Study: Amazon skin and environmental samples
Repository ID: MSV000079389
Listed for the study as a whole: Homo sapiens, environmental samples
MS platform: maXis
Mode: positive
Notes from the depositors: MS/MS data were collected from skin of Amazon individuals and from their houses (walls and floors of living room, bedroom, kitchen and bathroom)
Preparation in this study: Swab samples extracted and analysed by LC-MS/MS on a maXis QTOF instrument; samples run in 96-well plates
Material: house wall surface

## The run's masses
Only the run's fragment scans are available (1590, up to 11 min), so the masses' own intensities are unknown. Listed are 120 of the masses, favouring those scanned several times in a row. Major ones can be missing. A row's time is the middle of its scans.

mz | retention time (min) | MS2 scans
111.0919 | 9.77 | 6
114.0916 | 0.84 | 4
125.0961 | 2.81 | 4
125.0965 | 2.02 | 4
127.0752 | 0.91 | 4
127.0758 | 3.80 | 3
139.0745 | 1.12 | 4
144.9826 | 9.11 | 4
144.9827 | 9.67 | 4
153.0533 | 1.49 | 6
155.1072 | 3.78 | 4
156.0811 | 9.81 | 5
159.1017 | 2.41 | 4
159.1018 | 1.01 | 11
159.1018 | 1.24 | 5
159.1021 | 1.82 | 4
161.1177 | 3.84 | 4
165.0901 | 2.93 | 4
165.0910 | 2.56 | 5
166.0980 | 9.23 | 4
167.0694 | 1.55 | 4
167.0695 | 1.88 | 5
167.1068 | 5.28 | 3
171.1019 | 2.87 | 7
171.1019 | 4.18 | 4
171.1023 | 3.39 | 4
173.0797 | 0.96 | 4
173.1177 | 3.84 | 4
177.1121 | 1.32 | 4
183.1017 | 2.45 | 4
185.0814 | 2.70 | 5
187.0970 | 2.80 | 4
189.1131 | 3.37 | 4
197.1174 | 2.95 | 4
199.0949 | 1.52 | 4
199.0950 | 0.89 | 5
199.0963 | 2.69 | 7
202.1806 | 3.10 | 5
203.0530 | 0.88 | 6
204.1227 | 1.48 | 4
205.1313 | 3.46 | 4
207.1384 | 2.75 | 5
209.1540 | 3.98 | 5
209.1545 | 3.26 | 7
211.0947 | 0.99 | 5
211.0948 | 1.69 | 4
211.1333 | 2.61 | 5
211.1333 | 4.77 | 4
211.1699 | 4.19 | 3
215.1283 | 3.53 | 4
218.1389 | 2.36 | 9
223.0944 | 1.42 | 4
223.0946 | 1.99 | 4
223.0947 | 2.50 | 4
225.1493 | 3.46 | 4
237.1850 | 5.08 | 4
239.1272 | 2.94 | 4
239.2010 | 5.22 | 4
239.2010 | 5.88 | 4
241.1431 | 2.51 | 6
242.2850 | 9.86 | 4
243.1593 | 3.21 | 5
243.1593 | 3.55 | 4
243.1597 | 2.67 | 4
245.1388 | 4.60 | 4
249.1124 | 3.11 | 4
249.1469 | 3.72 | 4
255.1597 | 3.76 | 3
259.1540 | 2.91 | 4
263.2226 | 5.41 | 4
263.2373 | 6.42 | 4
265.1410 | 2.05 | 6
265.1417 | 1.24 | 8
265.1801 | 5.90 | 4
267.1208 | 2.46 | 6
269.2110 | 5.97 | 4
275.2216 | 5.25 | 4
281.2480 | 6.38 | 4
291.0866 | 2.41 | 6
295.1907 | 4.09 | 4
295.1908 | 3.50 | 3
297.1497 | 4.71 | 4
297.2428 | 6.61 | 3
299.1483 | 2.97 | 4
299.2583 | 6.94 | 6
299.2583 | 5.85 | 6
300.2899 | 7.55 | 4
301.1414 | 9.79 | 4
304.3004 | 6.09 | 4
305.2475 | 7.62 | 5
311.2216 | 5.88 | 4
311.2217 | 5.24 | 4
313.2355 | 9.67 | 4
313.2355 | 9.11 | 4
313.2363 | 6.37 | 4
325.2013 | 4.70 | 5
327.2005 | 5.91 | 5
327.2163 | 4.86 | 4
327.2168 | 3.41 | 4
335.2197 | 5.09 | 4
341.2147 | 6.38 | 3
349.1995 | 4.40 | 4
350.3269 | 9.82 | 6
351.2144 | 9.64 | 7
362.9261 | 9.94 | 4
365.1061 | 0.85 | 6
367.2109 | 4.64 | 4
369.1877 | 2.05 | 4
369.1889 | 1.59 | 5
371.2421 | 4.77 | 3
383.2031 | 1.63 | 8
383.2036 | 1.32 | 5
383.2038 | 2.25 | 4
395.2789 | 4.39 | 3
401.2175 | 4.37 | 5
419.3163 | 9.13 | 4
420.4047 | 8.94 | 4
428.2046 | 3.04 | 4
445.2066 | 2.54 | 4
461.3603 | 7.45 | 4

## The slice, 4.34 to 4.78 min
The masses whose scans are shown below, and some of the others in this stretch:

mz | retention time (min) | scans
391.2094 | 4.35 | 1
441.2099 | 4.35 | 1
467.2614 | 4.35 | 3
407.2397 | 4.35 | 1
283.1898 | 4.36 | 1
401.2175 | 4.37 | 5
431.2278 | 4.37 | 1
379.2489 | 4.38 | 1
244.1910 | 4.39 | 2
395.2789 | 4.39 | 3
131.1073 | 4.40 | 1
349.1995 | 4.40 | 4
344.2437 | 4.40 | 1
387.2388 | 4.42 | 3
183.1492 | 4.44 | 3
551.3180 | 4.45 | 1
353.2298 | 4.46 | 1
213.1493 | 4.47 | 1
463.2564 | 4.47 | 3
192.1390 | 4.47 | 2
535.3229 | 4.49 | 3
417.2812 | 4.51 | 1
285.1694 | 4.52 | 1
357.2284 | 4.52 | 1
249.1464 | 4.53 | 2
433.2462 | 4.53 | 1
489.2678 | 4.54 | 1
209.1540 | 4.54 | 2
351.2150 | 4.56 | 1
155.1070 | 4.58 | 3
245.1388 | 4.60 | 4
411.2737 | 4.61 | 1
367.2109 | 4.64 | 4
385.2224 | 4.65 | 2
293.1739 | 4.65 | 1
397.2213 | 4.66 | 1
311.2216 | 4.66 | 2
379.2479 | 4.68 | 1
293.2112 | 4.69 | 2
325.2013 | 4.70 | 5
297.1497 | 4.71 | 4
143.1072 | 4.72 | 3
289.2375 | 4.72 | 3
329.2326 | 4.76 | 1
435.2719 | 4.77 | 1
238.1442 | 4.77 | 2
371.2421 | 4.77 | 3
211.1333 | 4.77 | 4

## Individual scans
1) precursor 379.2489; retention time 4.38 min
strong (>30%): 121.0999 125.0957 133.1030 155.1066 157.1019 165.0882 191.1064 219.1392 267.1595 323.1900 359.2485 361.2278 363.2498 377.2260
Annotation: Best ion formula, uncertain: C22H35O5+.

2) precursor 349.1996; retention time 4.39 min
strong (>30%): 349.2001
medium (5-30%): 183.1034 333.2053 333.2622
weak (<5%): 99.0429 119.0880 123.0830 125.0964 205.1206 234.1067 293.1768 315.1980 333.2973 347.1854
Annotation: Best ion formula, uncertain: C18H30NaO5+. Another ion of the same compound would help confirm this.

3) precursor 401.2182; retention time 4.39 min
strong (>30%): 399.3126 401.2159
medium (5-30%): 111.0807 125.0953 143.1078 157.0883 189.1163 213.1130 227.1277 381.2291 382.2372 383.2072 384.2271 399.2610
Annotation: Best ion formula, uncertain: C20H33O8+. This scan alone may not settle the call.

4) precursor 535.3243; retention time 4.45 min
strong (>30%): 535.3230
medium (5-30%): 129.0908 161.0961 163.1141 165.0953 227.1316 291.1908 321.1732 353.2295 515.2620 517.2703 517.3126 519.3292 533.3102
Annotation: Neutral losses: H2O to 517.3126. Candidate ion formulas, none certain: C26H51N2O5S2+, score 0.13.

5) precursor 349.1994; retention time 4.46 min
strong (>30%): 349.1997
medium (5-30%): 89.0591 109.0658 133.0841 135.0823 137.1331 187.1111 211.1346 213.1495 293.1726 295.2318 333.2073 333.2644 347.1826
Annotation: Best ion formula, uncertain: C18H30NaO5+. This scan alone may not settle the call.

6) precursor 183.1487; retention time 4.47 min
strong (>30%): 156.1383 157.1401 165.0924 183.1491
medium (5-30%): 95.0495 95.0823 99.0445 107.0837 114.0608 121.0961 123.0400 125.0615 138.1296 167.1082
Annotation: Best ion formula, uncertain: C10H19N2O+. This scan alone may not settle the call.

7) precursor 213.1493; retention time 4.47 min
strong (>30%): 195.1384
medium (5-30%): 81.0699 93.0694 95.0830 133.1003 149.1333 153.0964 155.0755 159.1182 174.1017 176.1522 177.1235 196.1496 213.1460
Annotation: The ion is C12H21O3+. (p = 0.99).
Peak assignments: 81.0699 C6H9+; 93.0694 C7H9+; 133.1003 C10H13+; 149.1333 C11H17+ (loss of CH2O2 + H2O); 195.1384 C12H19O2+ (loss of H2O); 213.1460 C12H21O3+ precursor

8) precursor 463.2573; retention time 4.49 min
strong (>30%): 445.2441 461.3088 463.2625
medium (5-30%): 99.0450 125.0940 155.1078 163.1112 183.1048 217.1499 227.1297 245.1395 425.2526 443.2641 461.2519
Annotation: Neutral losses: H2O to 445.2441. Fragments with one fitting formula: 99.0450 C5H7O2+.

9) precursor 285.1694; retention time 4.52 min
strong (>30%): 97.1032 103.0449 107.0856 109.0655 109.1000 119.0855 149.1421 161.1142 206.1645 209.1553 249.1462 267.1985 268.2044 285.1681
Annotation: Tentatively Dihydroartemisinin, CC1CCC2C(C)C(O)OC3OC4(C)CCC1C32OO4 (C15H24O5, [M+H]+).

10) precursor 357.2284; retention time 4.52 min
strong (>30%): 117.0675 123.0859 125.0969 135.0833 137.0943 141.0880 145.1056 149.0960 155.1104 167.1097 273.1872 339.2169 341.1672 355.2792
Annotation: Neutral losses: H2O to 339.2169. Fragments with one fitting formula: 125.0969 C8H13O+.

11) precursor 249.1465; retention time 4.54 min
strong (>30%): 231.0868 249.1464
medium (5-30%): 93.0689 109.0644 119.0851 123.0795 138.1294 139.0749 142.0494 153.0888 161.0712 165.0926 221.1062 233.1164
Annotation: Best ion formula, uncertain: C13H22NaO3+.

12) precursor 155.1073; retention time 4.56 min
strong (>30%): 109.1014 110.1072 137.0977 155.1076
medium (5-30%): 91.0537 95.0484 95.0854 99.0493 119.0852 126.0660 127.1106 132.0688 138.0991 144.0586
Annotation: The ion is C9H15O2+. (p = 0.99).
Peak assignments: 91.0537 C7H7+; 95.0484 C6H7O+ (loss of C3H8O); 95.0854 C7H11+ (loss of C2H4O2); 109.1014 C8H13+ (loss of CH2O2); 119.0852 C9H11+ (loss of 2 H2O); 155.1076 C9H15O2+ precursor

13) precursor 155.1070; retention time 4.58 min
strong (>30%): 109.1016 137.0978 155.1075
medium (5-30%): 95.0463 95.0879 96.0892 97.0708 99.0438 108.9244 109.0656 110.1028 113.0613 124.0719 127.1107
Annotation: Likely formula C9H14O2 ([M+H]+, ion C9H15O2+). This scan alone may not settle the call. (p = 0.91).
Peak assignments: 99.0438 C5H7O2+ (loss of C4H8); 109.0656 C7H9O+ (loss of C2H6O); 109.1016 C8H13+ (loss of CH2O2); 155.1075 C9H15O2+ precursor
Ranked candidates for C9H14O2 [M+H]+: 4-methyl-2-propan-2-yl-2,3-dihydropyran-6-one, CC1=CC(=O)OC(C(C)C)C1 0.34; 2-nonen-4-olide, CCCCCC1C=CC(=O)O1 0.14; 2-butan-2-yl-2,3-dihydropyran-6-one, CCC(C)C1CC=CC(=O)O1 0.03; 2-butyl-3-methyl-2H-furan-5-one, CCCCC1OC(=O)C=C1C 0.03; 2-(3-methylcyclohexen-1-yl)acetic acid, CC1C=C(CC(=O)O)CCC1 0.03; something else 0.43

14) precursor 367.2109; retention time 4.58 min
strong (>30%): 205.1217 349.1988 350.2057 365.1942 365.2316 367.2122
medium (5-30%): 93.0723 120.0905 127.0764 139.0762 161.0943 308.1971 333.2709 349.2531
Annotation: Best ion formula, uncertain: C20H31O6+. This scan alone may not settle the call.

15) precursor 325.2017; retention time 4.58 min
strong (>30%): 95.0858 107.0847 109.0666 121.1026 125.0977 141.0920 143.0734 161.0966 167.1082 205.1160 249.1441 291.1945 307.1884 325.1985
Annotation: Best ion formula, uncertain: C18H29O5+. This scan alone may not settle the call.

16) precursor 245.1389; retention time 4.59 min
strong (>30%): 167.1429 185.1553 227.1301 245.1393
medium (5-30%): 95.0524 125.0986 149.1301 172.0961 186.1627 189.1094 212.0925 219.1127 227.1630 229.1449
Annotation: Best ion formula, uncertain: C12H21O5+. This scan alone may not settle the call. Some main peaks are unassigned, so the spectrum may be mixed.

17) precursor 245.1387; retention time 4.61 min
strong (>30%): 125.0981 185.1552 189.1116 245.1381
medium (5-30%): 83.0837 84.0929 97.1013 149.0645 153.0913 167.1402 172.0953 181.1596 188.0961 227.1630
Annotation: Best ion formula, uncertain: C12H21O5+. This scan alone may not settle the call. Some main peaks are unassigned, so the spectrum may be mixed.

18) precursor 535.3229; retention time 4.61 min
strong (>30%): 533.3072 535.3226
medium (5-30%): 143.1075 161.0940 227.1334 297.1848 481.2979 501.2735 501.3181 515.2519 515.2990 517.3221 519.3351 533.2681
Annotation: Fragments with one fitting formula: 143.1075 C8H15O2+.

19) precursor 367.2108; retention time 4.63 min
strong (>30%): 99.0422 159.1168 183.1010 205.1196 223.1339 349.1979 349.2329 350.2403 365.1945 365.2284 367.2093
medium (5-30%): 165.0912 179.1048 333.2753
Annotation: Best ion formula, uncertain: C20H31O6+.

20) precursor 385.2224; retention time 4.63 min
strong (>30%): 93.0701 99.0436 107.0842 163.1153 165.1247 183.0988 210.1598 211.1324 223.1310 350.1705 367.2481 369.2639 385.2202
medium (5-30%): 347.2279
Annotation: Likely formula C20H32O7 ([M+H]+, ion C20H33O7+).

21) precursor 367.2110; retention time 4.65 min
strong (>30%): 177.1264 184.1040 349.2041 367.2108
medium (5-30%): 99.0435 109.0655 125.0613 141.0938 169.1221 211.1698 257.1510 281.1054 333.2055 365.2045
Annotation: Best ion formula, uncertain: C20H31O6+. This scan alone may not settle the call.

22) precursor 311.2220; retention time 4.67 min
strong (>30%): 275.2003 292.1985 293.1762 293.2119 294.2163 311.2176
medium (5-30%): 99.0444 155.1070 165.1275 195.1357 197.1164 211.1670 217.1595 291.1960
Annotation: Neutral losses: H2O to 293.2119, 2 H2O to 275.2003. Fragments with one fitting formula: 155.1070 C9H15O2+, 99.0444 C5H7O2+.

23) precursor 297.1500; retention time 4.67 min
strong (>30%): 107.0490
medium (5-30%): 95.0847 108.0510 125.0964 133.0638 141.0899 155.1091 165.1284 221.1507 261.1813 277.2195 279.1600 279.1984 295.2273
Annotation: The ion is C19H21O3+. (p = 0.94).
Peak assignments: 95.0847 C7H11+; 107.0490 C7H7O+; 125.0964 C8H13O+; 133.0638 C9H9O+; 165.1284 C11H17O+
Ranked candidates for C19H20O3 [M+H]+: Platyphyllenone, O=C(C=CCCc1ccc(O)cc1)CCc1ccc(O)cc1 0.15; something else 0.85

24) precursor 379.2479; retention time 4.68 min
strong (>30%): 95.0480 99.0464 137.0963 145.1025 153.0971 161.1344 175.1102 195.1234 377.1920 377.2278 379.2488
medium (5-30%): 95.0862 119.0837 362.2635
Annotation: Best ion formula, uncertain: C22H35O5+. Some main peaks are unassigned, so the spectrum may be mixed.

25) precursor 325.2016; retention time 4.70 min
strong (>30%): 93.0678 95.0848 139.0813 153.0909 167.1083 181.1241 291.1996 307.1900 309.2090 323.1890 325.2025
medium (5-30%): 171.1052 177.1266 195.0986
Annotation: The ion is C18H29O5+. This scan alone may not settle the call. Some main peaks are unassigned, so the spectrum may be mixed.

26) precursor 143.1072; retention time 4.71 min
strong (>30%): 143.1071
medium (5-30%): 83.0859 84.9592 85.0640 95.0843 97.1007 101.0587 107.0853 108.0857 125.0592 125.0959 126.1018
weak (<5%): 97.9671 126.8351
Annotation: Likely formula C8H14O2 ([M+H]+, ion C8H15O2+). (p = 0.86).
Peak assignments: 83.0859 C6H11+ (loss of C2H4O2); 85.0640 C5H9O+ (loss of C3H6O); 97.1007 C7H13+ (loss of CH2O2); 101.0587 C5H9O2+ (loss of C3H6); 107.0853 C8H11+ (loss of 2 H2O); 125.0959 C8H13O+ (loss of H2O); 143.1071 C8H15O2+ precursor
Ranked candidates for C8H14O2 [M+H]+: CCCC1CCCC(=O)O1 0.24; 3-methyl-4-propan-2-yloxolan-2-one, CC(C)C1COC(=O)C1C 0.07; Cyclohexylacetic acid, O=C(O)CC1CCCCC1 0.05; gamma-Octanolactone, CCCCC1CCC(=O)O1 0.05; something else 0.59

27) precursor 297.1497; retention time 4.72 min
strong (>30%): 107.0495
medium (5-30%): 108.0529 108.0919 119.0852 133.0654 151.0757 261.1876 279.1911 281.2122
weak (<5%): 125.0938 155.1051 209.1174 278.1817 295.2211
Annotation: Likely formula C19H20O3 ([M+H]+, ion C19H21O3+). (p = 0.79).
Peak assignments: 107.0495 C7H7O+; 119.0852 C9H11+; 133.0654 C9H9O+; 151.0757 C9H11O2+; 209.1174 C12H17O3+ (loss of C7H4)
Ranked candidates for C19H20O3 [M+H]+: Platyphyllenone, O=C(C=CCCc1ccc(O)cc1)CCc1ccc(O)cc1 0.19; something else 0.81

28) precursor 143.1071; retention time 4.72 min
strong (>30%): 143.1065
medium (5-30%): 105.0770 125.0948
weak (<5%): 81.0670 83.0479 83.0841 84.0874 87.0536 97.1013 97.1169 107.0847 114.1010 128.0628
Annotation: The ion is C8H15O2+. This scan alone may not settle the call.

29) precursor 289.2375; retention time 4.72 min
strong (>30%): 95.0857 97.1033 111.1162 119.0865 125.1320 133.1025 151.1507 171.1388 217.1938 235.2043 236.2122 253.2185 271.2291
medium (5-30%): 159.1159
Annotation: Likely formula C16H32O4 ([M+H]+, ion C16H33O4+).

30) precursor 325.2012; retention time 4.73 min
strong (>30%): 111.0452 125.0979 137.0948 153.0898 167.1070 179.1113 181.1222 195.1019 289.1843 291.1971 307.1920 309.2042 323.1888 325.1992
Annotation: The ion is C18H29O5+.

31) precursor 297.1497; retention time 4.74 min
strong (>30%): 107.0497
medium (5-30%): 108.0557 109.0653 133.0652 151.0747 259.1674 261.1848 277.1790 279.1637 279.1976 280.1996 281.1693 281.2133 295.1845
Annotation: Likely formula C19H20O3 ([M+H]+, ion C19H21O3+). (p = 0.81).
Peak assignments: 107.0497 C7H7O+; 109.0653 C7H9O+; 133.0652 C9H9O+; 151.0747 C9H11O2+
Ranked candidates for C19H20O3 [M+H]+: Platyphyllenone, O=C(C=CCCc1ccc(O)cc1)CCc1ccc(O)cc1 0.21; something else 0.79

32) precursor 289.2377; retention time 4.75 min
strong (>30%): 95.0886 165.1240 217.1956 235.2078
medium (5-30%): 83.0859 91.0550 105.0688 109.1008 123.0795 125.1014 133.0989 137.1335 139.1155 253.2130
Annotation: The ion is C16H33O4+. Some main peaks are unassigned, so the spectrum may be mixed.

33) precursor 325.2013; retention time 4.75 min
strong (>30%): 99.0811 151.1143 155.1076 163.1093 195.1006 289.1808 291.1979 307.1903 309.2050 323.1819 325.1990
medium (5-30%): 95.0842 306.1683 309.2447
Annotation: The ion is C18H29O5+.

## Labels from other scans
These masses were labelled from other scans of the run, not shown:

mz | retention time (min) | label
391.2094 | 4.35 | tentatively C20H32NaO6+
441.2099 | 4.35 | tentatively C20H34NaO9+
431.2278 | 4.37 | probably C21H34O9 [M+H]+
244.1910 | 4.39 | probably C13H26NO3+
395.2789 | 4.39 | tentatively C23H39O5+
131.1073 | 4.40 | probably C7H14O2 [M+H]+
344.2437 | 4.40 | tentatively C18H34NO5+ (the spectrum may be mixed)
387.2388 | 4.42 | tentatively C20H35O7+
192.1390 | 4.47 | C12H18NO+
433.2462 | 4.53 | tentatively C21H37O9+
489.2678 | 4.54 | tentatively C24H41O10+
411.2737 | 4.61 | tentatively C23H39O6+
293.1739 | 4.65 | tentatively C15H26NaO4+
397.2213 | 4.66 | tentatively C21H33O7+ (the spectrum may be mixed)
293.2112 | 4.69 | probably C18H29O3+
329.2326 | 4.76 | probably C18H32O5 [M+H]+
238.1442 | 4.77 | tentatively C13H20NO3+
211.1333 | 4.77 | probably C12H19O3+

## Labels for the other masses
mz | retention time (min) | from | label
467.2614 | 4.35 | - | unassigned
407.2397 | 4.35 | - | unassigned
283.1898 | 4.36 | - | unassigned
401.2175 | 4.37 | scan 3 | tentatively C20H33O8+
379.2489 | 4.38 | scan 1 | tentatively C22H35O5+
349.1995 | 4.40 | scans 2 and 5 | tentatively C18H30NaO5+
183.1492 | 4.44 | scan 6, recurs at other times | tentatively C10H19N2O+ (perhaps background, or a peak's tail)
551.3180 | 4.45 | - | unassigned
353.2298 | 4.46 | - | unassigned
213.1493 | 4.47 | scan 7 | C12H21O3+
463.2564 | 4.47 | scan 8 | unassigned
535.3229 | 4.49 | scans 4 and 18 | unassigned
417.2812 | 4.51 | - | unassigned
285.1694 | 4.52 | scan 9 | tentatively Dihydroartemisinin, C15H24O5 [M+H]+
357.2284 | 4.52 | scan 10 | unassigned
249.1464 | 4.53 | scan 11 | tentatively C13H22NaO3+
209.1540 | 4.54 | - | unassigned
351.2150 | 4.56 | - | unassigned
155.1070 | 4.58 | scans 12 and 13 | probably C9H14O2 [M+H]+
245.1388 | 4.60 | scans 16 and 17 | tentatively C12H21O5+ (the spectrum may be mixed)
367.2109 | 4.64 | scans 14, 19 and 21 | tentatively C20H31O6+
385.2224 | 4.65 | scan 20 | probably C20H32O7 [M+H]+
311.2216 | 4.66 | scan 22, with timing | probably [M+Na]+ of the molecule that gives 289.2375 (C16H32O4)
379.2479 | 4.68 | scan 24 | tentatively C22H35O5+ (the spectrum may be mixed)
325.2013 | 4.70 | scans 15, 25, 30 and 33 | tentatively C18H29O5+
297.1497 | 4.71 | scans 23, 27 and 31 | probably C19H20O3 [M+H]+
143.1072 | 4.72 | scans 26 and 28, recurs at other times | probably C8H14O2 [M+H]+ (perhaps background, or a peak's tail)
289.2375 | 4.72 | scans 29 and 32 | probably C16H32O4 [M+H]+
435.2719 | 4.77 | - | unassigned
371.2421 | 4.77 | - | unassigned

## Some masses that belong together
- At 4.72 min, 2 masses probably come from one molecule, C16H32O4: 289.2375 [M+H]+ and 311.2216 [M+Na]+.